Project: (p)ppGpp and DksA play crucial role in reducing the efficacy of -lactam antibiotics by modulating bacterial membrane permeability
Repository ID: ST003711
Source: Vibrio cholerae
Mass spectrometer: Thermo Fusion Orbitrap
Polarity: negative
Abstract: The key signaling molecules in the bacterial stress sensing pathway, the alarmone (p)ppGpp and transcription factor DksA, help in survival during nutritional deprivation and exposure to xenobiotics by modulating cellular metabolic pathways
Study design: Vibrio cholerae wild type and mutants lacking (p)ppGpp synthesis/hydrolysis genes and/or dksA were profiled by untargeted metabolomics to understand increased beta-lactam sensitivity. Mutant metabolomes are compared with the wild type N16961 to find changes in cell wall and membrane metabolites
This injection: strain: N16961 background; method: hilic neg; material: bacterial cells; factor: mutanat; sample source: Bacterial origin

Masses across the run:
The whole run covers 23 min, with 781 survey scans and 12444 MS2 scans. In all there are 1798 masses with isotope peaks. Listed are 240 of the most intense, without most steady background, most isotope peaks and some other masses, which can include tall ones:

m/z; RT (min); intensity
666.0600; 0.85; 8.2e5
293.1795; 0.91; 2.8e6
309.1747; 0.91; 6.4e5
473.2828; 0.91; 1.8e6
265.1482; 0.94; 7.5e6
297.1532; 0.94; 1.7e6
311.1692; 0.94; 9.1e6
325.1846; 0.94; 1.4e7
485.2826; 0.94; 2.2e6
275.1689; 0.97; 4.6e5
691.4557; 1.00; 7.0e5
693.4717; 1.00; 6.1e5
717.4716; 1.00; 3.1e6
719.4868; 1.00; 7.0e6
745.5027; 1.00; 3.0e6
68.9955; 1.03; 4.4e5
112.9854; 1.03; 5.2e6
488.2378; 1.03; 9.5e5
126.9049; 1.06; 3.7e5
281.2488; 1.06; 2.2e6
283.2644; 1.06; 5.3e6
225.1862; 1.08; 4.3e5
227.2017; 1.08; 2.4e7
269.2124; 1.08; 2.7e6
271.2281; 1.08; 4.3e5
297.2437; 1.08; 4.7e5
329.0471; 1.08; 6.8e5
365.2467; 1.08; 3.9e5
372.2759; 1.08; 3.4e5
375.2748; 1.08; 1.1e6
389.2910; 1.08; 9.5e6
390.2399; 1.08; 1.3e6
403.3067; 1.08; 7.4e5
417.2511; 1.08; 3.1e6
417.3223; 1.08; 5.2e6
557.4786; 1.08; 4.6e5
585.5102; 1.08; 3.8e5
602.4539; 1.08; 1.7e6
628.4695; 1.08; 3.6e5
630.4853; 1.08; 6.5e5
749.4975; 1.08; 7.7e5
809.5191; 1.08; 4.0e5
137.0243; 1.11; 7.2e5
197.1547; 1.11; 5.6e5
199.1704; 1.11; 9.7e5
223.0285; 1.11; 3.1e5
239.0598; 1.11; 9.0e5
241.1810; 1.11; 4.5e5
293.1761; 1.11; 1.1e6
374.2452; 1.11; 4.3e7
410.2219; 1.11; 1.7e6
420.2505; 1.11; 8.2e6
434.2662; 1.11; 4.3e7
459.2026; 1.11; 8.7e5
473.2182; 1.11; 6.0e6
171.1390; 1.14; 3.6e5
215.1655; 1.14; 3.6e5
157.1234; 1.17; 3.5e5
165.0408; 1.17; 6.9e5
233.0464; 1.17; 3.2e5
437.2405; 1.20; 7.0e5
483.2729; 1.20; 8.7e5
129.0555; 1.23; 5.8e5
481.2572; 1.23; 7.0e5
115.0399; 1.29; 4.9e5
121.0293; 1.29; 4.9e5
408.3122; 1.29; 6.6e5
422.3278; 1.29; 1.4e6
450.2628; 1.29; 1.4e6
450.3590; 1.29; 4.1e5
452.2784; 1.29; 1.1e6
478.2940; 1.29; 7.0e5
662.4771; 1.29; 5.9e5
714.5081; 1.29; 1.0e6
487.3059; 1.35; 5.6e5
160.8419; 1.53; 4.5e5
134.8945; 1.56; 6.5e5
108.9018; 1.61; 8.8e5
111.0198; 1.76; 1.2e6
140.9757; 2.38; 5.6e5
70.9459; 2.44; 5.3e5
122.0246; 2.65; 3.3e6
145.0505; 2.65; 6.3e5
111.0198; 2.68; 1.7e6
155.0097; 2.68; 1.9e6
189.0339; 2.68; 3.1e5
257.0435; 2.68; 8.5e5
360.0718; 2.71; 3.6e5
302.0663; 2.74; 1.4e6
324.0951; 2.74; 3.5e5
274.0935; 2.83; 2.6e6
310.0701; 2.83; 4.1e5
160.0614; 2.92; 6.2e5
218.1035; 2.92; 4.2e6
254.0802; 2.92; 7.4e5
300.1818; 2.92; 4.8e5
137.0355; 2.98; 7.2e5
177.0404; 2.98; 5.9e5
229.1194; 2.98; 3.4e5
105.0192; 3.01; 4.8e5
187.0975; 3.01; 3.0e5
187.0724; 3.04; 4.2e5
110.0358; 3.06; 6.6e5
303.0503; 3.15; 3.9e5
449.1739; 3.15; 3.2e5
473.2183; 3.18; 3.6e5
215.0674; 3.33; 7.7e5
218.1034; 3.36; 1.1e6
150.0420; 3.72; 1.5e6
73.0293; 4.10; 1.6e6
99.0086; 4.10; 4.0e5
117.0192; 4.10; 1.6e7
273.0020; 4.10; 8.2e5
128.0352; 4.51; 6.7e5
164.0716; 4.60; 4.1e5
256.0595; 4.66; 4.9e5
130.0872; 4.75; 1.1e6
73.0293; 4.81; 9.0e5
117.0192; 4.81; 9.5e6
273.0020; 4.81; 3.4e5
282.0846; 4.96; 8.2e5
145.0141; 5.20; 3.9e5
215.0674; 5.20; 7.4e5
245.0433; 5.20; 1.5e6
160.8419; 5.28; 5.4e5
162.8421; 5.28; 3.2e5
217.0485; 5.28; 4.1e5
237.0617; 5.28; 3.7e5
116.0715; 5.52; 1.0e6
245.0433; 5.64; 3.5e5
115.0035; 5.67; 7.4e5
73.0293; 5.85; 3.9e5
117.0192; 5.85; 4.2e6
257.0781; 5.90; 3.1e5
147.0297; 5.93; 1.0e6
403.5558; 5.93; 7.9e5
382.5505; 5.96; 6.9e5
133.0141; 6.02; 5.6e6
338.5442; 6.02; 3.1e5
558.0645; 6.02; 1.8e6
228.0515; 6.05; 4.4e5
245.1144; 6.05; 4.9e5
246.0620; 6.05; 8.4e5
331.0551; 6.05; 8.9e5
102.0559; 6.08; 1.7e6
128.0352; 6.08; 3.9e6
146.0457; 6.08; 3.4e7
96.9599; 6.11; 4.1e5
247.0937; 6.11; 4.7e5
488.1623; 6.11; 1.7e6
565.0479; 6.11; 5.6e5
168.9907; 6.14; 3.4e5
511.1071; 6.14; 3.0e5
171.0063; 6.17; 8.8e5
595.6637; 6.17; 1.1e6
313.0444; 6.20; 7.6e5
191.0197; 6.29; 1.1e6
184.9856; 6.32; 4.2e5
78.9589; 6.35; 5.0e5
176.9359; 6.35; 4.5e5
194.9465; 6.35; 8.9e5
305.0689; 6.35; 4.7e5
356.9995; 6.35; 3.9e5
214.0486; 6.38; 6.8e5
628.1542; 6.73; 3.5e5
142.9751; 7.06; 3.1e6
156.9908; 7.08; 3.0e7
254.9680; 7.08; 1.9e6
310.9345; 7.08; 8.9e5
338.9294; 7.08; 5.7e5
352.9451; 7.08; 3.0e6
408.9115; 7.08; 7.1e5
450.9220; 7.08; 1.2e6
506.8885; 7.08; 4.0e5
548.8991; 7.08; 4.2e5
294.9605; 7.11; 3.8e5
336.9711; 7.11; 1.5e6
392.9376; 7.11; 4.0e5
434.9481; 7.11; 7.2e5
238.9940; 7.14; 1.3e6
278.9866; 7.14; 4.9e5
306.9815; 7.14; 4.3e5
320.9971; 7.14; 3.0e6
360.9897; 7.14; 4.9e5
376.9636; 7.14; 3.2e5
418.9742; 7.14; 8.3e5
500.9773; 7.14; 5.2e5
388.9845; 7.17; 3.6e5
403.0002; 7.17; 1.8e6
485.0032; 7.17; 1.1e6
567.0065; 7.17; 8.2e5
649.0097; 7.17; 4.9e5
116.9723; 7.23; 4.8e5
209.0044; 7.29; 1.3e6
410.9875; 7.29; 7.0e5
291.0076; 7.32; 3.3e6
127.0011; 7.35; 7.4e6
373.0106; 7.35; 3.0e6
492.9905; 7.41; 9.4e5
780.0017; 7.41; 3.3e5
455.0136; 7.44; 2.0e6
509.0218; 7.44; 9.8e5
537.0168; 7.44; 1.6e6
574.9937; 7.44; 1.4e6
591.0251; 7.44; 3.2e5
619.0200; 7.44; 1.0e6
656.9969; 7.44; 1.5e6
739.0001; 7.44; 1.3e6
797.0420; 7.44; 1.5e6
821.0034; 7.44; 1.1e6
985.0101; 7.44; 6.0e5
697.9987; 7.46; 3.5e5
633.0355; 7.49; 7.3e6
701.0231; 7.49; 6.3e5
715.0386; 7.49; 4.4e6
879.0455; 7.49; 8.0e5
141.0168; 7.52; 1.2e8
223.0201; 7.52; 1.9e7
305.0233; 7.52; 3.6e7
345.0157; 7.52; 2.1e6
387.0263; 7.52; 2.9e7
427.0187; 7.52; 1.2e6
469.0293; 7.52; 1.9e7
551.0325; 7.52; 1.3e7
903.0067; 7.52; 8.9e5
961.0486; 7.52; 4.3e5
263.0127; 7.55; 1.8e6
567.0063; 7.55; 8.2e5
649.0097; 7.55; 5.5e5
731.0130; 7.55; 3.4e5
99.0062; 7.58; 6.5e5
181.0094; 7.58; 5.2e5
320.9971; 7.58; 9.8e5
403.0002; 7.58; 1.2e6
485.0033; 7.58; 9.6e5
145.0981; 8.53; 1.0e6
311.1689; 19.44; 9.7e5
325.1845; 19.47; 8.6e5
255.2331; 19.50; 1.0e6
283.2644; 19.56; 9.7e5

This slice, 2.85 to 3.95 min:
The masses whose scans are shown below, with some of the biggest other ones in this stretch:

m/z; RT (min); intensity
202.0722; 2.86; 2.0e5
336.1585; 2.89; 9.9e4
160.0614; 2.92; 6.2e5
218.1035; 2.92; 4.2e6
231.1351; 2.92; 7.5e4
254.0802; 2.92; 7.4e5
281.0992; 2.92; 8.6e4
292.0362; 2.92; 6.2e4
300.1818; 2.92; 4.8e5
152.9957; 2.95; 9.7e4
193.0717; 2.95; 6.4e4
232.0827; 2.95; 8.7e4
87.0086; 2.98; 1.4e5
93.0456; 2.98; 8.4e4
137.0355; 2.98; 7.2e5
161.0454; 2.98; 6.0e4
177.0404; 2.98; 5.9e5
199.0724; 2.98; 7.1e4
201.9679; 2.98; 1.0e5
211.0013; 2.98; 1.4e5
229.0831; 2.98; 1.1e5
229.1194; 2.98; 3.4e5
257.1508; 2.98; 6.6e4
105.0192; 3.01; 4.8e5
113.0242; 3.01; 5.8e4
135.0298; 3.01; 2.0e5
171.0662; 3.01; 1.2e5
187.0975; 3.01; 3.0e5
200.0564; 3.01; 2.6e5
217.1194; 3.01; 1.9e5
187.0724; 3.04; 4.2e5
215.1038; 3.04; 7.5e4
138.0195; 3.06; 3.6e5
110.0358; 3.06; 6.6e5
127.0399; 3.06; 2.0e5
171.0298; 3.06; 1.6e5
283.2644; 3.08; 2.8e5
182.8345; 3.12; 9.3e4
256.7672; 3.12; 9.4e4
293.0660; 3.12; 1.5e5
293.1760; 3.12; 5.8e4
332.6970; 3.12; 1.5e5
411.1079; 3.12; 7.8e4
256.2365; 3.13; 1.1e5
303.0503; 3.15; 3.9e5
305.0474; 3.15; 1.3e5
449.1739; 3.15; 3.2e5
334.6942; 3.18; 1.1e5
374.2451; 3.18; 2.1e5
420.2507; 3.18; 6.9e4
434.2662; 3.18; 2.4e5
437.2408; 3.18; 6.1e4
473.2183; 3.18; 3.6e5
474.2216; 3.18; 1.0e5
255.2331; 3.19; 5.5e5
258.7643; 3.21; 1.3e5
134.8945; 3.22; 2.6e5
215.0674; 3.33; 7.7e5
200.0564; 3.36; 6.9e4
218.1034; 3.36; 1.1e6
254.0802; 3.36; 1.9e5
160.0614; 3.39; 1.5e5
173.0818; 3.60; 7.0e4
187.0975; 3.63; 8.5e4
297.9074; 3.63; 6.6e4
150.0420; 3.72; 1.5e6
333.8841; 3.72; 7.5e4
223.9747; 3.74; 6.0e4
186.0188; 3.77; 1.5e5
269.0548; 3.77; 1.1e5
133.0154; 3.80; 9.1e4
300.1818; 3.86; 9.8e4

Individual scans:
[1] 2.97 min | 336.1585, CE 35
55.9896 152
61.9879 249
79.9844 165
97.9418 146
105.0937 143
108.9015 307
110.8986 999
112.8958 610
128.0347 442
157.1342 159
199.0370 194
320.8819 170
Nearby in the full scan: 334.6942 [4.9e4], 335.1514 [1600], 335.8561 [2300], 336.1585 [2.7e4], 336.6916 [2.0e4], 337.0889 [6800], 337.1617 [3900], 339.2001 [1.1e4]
Ion formula probably C15H27ClNO5-. Another ion of the same compound would help confirm this. Much of the strong signal is not assigned to this ion.

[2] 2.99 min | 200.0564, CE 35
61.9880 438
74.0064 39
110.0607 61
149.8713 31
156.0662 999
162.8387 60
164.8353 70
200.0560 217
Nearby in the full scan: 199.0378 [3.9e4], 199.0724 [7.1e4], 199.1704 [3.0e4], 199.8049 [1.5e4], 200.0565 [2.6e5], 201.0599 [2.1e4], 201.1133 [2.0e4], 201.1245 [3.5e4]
Ion formula probably C8H10NO5-. May be an in-source fragment. Confidence 0.88.
Peak formulas, by exact mass: 200.0560 C8H10NO5- precursor | 156.0662 C7H10NO3- loss of CO2 | 110.0607 C6H8NO- loss of C2H2O4

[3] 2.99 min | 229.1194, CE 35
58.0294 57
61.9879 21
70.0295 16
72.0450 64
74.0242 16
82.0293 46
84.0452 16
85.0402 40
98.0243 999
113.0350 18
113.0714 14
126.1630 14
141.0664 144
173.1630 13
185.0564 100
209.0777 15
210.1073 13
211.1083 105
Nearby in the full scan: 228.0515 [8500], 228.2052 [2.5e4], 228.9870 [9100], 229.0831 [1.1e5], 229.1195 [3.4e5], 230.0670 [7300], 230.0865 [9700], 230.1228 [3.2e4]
Likely formula C10H18N2O4 ([M-H]-, ion C10H17N2O4-). Confidence 0.96.
Peak formulas, by exact mass: 211.1083 C10H15N2O3- loss of H2O | 185.0564 C7H9N2O4- loss of C3H8 | 141.0664 C6H9N2O2- loss of C4H8O2 | 98.0243 C4H4NO2- loss of C6H13NO2 | 82.0293 C4H4NO- loss of C6H13NO3 | 72.0450 C3H6NO- loss of C7H11NO3 | 58.0294 C2H4NO- loss of C8H13NO3
Possible structures for C10H18N2O4 [M-H]- (probability): CC(=O)NCCCCNC(=O)CCC(=O)O (in silico): 0.07 | 4-[2-(2-methylpropanoylamino)ethylamino]-4-oxobutanoic acid, CC(C)C(=O)NCCNC(=O)CCC(=O)O: 0.06 | 4-[2-(butanoylamino)ethylamino]-4-oxobutanoic acid, CCCC(=O)NCCNC(=O)CCC(=O)O: 0.05 | not listed: 0.82

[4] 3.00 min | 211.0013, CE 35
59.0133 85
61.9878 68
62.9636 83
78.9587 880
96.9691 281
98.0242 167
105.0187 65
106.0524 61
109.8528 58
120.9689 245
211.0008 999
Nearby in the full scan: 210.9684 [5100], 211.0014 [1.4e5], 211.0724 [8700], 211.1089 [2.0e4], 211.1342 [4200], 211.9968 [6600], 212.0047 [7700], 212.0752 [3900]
Likely formula C5H9O7P ([M-H]-, ion C5H8O7P-). Confidence 0.95.
Peak formulas, by exact mass: 211.0008 C5H8O7P- precursor | 120.9689 C2H2O4P- loss of C3H6O3 | 105.0187 C3H5O4- loss of C2H3O3P | 96.9691 H2O4P- loss of C5H6O3 | 78.9587 O3P- loss of C5H8O4 | 59.0133 C2H3O2- loss of C3H5O5P
Possible structures for C5H9O7P [M-H]- (probability): O=P1(O)OC2OCC(O)C(O)C2O1: 0.23 | O=P1(O)OC2OC(CO)C(O)C2O1: 0.16 | not listed: 0.61

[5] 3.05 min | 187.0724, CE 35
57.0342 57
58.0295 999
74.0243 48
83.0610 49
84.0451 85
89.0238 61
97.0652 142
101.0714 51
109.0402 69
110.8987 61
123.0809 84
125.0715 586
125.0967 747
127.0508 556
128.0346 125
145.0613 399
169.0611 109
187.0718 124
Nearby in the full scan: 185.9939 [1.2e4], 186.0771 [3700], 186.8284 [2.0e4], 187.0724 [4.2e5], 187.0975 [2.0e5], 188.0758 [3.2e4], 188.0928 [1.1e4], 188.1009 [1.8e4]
Composition C7H11N2O4-; not identified further. Confidence 1.00. Class: Carboxylic acids and derivatives.
Peak formulas, by exact mass: 187.0718 C7H11N2O4- precursor | 169.0611 C7H9N2O3- loss of H2O | 145.0613 C5H9N2O3- loss of C2H2O | 128.0346 C5H6NO3- loss of C2H5NO | 127.0508 C5H7N2O2- loss of C2H4O2 | 125.0715 C6H9N2O- loss of CH2O3 | 109.0402 C5H5N2O- loss of C2H6O3 | 101.0714 C4H9N2O- loss of C3H2O3 | 97.0652 C6H9O- loss of CH2N2O3 | 89.0238 C3H5O3- loss of C4H6N2O | 84.0451 C4H6NO- loss of C3H5NO3 | 83.0610 C4H7N2- loss of C3H4O4 | 74.0243 C2H4NO2- loss of C5H7NO2 | 58.0295 C2H4NO- loss of C5H7NO3 | 57.0342 C3H5O- loss of C4H6N2O3

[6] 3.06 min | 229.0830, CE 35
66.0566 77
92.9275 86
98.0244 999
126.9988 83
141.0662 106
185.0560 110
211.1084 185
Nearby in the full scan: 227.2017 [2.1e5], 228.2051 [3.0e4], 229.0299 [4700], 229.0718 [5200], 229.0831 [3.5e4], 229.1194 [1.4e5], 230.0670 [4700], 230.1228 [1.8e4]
Likely formula C9H14N2O5 ([M-H]-, ion C9H13N2O5-). Confidence 0.73. The spectrum may be mixed.
Peak formulas, by exact mass: 185.0560 C7H9N2O4- loss of C2H4O | 141.0662 C6H9N2O2- loss of C3H4O3 | 98.0244 C4H4NO2- loss of C5H9NO3

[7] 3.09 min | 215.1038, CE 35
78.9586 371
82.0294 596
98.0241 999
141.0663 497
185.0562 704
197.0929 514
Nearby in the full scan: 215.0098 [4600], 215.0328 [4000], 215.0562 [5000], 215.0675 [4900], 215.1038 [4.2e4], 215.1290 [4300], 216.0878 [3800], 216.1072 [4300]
Composition C9H15N2O4-; not identified further. Confidence 0.97.
Peak formulas, by exact mass: 197.0929 C9H13N2O3- loss of H2O | 185.0562 C7H9N2O4- loss of C2H6 | 141.0663 C6H9N2O2- loss of C3H6O2 | 98.0241 C4H4NO2- loss of C5H11NO2 | 82.0294 C4H4NO- loss of C5H11NO3

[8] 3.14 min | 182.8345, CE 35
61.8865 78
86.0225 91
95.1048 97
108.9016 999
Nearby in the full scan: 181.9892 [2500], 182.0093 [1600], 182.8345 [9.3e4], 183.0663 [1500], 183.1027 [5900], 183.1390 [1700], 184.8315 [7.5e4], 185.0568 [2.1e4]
Reads as inorganic or metal-containing ion. Confidence 0.65.

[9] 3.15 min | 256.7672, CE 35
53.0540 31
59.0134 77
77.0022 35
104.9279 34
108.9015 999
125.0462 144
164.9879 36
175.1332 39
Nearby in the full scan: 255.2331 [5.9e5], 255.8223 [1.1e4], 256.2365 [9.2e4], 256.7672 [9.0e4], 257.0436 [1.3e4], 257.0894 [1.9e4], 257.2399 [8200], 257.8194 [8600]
Reads as inorganic or metal-containing ion. A better scan would help confirm this. Confidence 0.78. The spectrum may be mixed.

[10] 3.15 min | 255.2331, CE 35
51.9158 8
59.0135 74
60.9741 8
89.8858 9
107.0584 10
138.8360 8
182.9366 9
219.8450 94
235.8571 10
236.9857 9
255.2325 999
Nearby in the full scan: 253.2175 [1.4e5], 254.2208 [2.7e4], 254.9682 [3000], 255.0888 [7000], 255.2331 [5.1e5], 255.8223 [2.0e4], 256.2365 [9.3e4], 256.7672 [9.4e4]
Ion formula probably C16H31O2-.

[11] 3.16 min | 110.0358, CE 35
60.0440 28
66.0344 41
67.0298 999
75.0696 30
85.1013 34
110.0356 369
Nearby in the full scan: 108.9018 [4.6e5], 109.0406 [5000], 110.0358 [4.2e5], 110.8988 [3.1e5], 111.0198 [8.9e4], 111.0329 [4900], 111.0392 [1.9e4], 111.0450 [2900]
Likely formula C4H5N3O ([M-H]-, ion C4H4N3O-). Confidence 0.72.
Peak formulas, by exact mass: 110.0356 C4H4N3O- precursor | 67.0298 C3H3N2- loss of HNCO

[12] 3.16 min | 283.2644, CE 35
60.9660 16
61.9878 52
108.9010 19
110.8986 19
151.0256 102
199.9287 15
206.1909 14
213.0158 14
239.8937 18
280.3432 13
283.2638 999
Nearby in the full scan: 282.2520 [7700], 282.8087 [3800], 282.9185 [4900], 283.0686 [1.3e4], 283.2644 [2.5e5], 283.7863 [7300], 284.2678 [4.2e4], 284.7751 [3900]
Ion formula probably C18H35O2-.

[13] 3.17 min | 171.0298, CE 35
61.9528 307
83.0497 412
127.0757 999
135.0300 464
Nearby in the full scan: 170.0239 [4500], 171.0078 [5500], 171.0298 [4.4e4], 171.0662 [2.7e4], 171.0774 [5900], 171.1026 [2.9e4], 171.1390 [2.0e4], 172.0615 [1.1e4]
Ion formula probably C7H7O5-. The spectrum may be mixed.

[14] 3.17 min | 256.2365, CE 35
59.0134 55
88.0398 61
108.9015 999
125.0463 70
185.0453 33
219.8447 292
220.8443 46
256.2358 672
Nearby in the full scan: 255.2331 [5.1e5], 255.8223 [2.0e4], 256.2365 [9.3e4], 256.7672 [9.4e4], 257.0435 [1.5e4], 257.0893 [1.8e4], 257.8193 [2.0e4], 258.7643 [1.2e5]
Reads as inorganic or metal-containing ion. A better scan would help confirm this. Confidence 0.78. The spectrum may be mixed.

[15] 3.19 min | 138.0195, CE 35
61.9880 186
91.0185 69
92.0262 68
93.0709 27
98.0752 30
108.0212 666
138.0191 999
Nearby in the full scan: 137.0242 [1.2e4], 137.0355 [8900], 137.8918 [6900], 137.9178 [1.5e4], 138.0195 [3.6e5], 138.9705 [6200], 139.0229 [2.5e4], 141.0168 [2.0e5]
Composition C6H4NO3-; not identified further.

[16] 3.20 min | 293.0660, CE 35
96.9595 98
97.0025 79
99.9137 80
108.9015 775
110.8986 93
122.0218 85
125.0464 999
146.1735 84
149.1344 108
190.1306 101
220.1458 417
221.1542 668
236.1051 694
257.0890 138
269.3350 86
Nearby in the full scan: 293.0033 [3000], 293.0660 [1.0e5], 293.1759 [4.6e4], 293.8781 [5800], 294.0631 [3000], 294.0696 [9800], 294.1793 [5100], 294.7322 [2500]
Likely Acadesine, NC(=O)c1ncn(C2OC(CO)C(O)C2O)c1N (C9H14N4O5, [M+Cl]-). Much of the strong signal is not assigned to this ion.

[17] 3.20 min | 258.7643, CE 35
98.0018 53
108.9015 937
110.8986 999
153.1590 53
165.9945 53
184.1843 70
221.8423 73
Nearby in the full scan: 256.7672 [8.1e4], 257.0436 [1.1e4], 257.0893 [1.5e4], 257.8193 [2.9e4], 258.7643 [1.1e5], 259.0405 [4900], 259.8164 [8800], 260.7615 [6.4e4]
Reads as inorganic or metal-containing ion. Confidence 0.80.

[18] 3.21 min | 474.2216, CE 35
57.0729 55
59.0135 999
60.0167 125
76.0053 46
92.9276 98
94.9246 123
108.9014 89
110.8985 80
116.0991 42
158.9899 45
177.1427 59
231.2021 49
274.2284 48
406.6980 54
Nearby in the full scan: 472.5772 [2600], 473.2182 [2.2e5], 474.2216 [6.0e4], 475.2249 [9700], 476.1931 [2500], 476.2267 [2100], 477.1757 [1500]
Ion formula probably C26H33O8-. What was isolated is the M+1 isotope of that ion. Confidence 0.77.

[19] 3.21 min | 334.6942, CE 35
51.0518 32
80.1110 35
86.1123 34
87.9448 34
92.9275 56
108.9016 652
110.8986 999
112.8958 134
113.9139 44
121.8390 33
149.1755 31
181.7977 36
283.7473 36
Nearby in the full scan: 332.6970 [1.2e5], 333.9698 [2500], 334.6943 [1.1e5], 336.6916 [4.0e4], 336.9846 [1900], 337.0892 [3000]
Reads as inorganic or metal-containing ion. Confidence 0.80.

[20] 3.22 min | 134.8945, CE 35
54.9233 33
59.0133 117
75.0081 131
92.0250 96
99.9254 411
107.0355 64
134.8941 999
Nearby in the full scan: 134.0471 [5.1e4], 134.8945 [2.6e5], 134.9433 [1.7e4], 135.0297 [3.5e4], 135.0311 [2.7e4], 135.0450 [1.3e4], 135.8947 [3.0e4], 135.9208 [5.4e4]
Unassigned.

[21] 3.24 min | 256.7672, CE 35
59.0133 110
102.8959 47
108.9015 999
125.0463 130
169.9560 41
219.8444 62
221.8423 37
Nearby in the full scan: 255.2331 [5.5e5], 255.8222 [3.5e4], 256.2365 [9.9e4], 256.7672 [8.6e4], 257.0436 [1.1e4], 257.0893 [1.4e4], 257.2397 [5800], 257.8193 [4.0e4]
Reads as inorganic or metal-containing ion. Confidence 0.80. The spectrum may be mixed.

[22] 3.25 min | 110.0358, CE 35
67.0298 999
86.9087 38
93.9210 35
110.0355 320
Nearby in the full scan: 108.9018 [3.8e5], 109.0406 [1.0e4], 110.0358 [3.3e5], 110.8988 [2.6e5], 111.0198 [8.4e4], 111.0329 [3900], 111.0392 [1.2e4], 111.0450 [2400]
Likely formula C4H5N3O ([M-H]-, ion C4H4N3O-). A better scan would help confirm this. Confidence 0.91.
Peak formulas, by exact mass: 110.0355 C4H4N3O- precursor | 67.0298 C3H3N2- loss of HNCO

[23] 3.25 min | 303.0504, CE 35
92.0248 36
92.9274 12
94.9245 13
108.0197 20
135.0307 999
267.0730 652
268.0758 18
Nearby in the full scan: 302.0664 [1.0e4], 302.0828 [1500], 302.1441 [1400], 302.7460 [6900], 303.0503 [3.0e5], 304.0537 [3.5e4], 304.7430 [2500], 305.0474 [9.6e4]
Likely Inosine, O=c1nc[nH]c2c1ncn2C1OC(CO)C(O)C1O (C10H12N4O5, [M+Cl]-). Confidence 0.78.
Peak formulas, by exact mass: 267.0730 C10H11N4O5- loss of HCl | 135.0307 C5H3N4O- loss of C5H9ClO4
Possible structures for C10H12N4O5 [M+Cl]- (probability): Inosine, O=c1nc[nH]c2c1ncn2C1OC(CO)C(O)C1O: 0.78 | not listed: 0.22

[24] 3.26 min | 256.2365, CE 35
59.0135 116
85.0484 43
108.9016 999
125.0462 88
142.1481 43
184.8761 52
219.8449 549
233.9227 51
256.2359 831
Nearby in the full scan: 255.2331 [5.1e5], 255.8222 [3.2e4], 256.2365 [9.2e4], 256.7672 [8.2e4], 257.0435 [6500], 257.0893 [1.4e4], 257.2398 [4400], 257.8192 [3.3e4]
Reads as inorganic or metal-containing ion. A better scan would help confirm this. Confidence 0.78. The spectrum may be mixed.

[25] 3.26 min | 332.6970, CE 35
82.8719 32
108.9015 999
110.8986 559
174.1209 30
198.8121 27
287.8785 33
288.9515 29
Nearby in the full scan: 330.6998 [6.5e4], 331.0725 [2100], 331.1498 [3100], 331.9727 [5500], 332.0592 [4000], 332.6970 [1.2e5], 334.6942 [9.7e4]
Reads as inorganic or metal-containing ion. A better scan would help confirm this. Confidence 0.78.

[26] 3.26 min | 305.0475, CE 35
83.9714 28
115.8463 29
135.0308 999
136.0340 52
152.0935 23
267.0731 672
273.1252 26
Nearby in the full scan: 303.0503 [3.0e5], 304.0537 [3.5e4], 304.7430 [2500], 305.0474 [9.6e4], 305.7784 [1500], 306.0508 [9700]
Likely formula C10H13ClN4O5 ([M-H]-, ion C10H12ClN4O5-). What was isolated is the M+2 isotope of that ion. Confidence 0.90.

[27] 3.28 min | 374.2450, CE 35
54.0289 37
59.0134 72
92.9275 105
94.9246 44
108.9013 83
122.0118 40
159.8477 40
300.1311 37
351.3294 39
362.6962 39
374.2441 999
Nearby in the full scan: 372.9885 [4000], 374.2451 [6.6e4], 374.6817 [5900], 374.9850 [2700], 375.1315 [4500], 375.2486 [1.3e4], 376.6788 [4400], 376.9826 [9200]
Ion formula probably C21H32N3O3-. Another ion of the same compound would help confirm this.

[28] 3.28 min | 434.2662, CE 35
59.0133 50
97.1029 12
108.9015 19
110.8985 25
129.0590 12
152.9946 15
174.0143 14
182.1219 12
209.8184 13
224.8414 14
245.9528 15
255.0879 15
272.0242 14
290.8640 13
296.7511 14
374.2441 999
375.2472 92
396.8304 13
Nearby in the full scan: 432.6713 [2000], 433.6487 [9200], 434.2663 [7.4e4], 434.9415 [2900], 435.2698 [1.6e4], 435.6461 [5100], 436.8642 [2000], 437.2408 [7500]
Neutral losses: C2H4O2 to 374.2441. Candidate ion formulas, none certain: C23H36N3O5-, score 0.29.

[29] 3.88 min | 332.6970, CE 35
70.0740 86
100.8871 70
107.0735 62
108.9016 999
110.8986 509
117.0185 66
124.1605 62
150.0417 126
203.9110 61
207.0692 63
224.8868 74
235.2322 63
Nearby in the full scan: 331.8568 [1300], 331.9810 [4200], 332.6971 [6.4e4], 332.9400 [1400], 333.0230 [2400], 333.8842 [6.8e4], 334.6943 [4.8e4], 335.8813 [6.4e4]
Reads as inorganic or metal-containing ion. A better scan would help confirm this. Confidence 0.78.

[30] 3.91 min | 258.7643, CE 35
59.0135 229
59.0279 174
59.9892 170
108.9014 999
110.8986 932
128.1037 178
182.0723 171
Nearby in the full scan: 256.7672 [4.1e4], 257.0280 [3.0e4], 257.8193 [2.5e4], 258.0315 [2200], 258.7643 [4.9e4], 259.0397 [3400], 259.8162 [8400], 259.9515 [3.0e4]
Reads as inorganic or metal-containing ion. Confidence 0.80.

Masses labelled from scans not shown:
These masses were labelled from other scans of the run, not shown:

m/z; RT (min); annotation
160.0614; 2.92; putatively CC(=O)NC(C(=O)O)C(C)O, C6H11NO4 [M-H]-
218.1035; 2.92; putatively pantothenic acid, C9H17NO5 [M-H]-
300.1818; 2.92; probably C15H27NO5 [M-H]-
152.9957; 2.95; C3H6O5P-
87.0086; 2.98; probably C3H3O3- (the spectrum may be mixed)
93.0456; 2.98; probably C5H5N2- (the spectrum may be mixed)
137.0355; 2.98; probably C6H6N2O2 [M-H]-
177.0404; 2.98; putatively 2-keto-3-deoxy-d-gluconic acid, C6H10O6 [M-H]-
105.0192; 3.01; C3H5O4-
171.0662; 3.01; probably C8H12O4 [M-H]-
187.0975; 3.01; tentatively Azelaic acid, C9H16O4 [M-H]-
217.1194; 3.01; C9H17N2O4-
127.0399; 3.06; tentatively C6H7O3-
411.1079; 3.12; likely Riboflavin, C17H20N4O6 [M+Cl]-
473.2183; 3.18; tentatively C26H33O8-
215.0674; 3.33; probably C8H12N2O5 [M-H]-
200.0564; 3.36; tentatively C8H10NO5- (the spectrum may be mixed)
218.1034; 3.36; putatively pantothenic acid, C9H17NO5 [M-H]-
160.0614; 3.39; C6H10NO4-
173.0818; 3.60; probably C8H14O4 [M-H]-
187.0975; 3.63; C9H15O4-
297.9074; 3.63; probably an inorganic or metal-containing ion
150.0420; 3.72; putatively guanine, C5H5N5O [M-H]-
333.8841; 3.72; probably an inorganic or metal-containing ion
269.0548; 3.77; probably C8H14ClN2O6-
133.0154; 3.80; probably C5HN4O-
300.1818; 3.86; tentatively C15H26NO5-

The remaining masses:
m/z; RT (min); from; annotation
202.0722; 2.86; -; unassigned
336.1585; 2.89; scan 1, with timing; probably [M+Cl]- of the molecule that gives 300.1818 (C15H27NO5)
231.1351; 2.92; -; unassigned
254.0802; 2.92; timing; probably [M+Cl]- of the molecule that gives 218.1035 (putatively pantothenic acid)
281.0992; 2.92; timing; probably [M+NO3]- of the molecule that gives 218.1035 (putatively pantothenic acid)
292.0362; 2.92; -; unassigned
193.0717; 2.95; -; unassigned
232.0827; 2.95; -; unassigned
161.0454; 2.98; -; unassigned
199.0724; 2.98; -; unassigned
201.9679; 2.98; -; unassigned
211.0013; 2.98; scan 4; probably C5H9O7P [M-H]-
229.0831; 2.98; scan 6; probably C9H14N2O5 [M-H]- (the spectrum may be mixed)
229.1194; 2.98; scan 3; probably C10H18N2O4 [M-H]-
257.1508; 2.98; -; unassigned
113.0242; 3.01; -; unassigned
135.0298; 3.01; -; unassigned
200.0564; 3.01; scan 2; tentatively C8H10NO5-
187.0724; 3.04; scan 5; C7H11N2O4-
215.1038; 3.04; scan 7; C9H15N2O4-
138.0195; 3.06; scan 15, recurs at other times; probably C6H4NO3- (perhaps background, or a peak's tail)
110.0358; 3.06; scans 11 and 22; probably C4H5N3O [M-H]-
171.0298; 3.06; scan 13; tentatively C7H7O5- (the spectrum may be mixed)
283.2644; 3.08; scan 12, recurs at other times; tentatively C18H35O2- (perhaps background, or a peak's tail)
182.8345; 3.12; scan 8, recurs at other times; probably an inorganic or metal-containing ion (perhaps background, or a peak's tail)
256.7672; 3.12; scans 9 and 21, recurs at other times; probably an inorganic or metal-containing ion (perhaps background, or a peak's tail)
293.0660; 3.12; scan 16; likely Acadesine, C9H14N4O5 [M+Cl]- (the spectrum may be mixed)
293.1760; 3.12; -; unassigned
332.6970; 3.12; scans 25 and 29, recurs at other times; probably an inorganic or metal-containing ion (perhaps background, or a peak's tail)
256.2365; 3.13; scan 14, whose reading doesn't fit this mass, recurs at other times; unassigned (perhaps background, or a peak's tail)
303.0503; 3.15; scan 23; likely Inosine, C10H12N4O5 [M+Cl]-
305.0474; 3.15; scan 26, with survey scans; probably an isotope peak of 303.0503
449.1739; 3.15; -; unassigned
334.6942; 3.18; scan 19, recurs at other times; probably an inorganic or metal-containing ion (perhaps background, or a peak's tail)
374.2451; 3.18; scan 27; tentatively C21H32N3O3-, which with 420.2507 and 437.2408 fits [M-H]- of C21H33N3O3
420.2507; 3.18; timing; probably [M+HCOO]- of the molecule that gives 374.2451 (tentatively C21H33N3O3)
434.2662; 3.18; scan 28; unassigned
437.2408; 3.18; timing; probably [M+NO3]- of the molecule that gives 374.2451 (tentatively C21H33N3O3)
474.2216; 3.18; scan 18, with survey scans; probably an isotope peak of 473.2183
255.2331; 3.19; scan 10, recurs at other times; tentatively C16H31O2- (perhaps background, or a peak's tail)
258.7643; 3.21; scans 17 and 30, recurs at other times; probably an inorganic or metal-containing ion (perhaps background, or a peak's tail)
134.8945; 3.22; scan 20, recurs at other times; unassigned (perhaps background, or a peak's tail)
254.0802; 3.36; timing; probably [M+Cl]- of the molecule that gives 218.1034 (putatively pantothenic acid)
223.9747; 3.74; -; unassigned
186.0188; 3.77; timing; probably [M+Cl]- of the molecule that gives 150.0420 (putatively guanine)

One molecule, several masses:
- At 2.92 min, 3 masses probably come from one molecule, putatively pantothenic acid (C9H17NO5): 218.1035 [M-H]-, 254.0802 [M+Cl]- and 281.0992 [M+NO3]-.
- At 2.92 min, 2 masses probably come from one molecule, C15H27NO5: 300.1818 [M-H]- and 336.1585 [M+Cl]-.
- At 3.18 min, 3 masses probably come from one molecule, C21H33N3O3: 374.2451 [M-H]-, 420.2507 [M+HCOO]- and 437.2408 [M+NO3]-.
- At 3.36 min, 2 masses probably come from one molecule, putatively pantothenic acid (C9H17NO5): 218.1034 [M-H]- and 254.0802 [M+Cl]-.
- At 3.72 min, 2 masses probably come from one molecule, putatively guanine (C5H5N5O): 150.0420 [M-H]- and 186.0188 [M+Cl]-.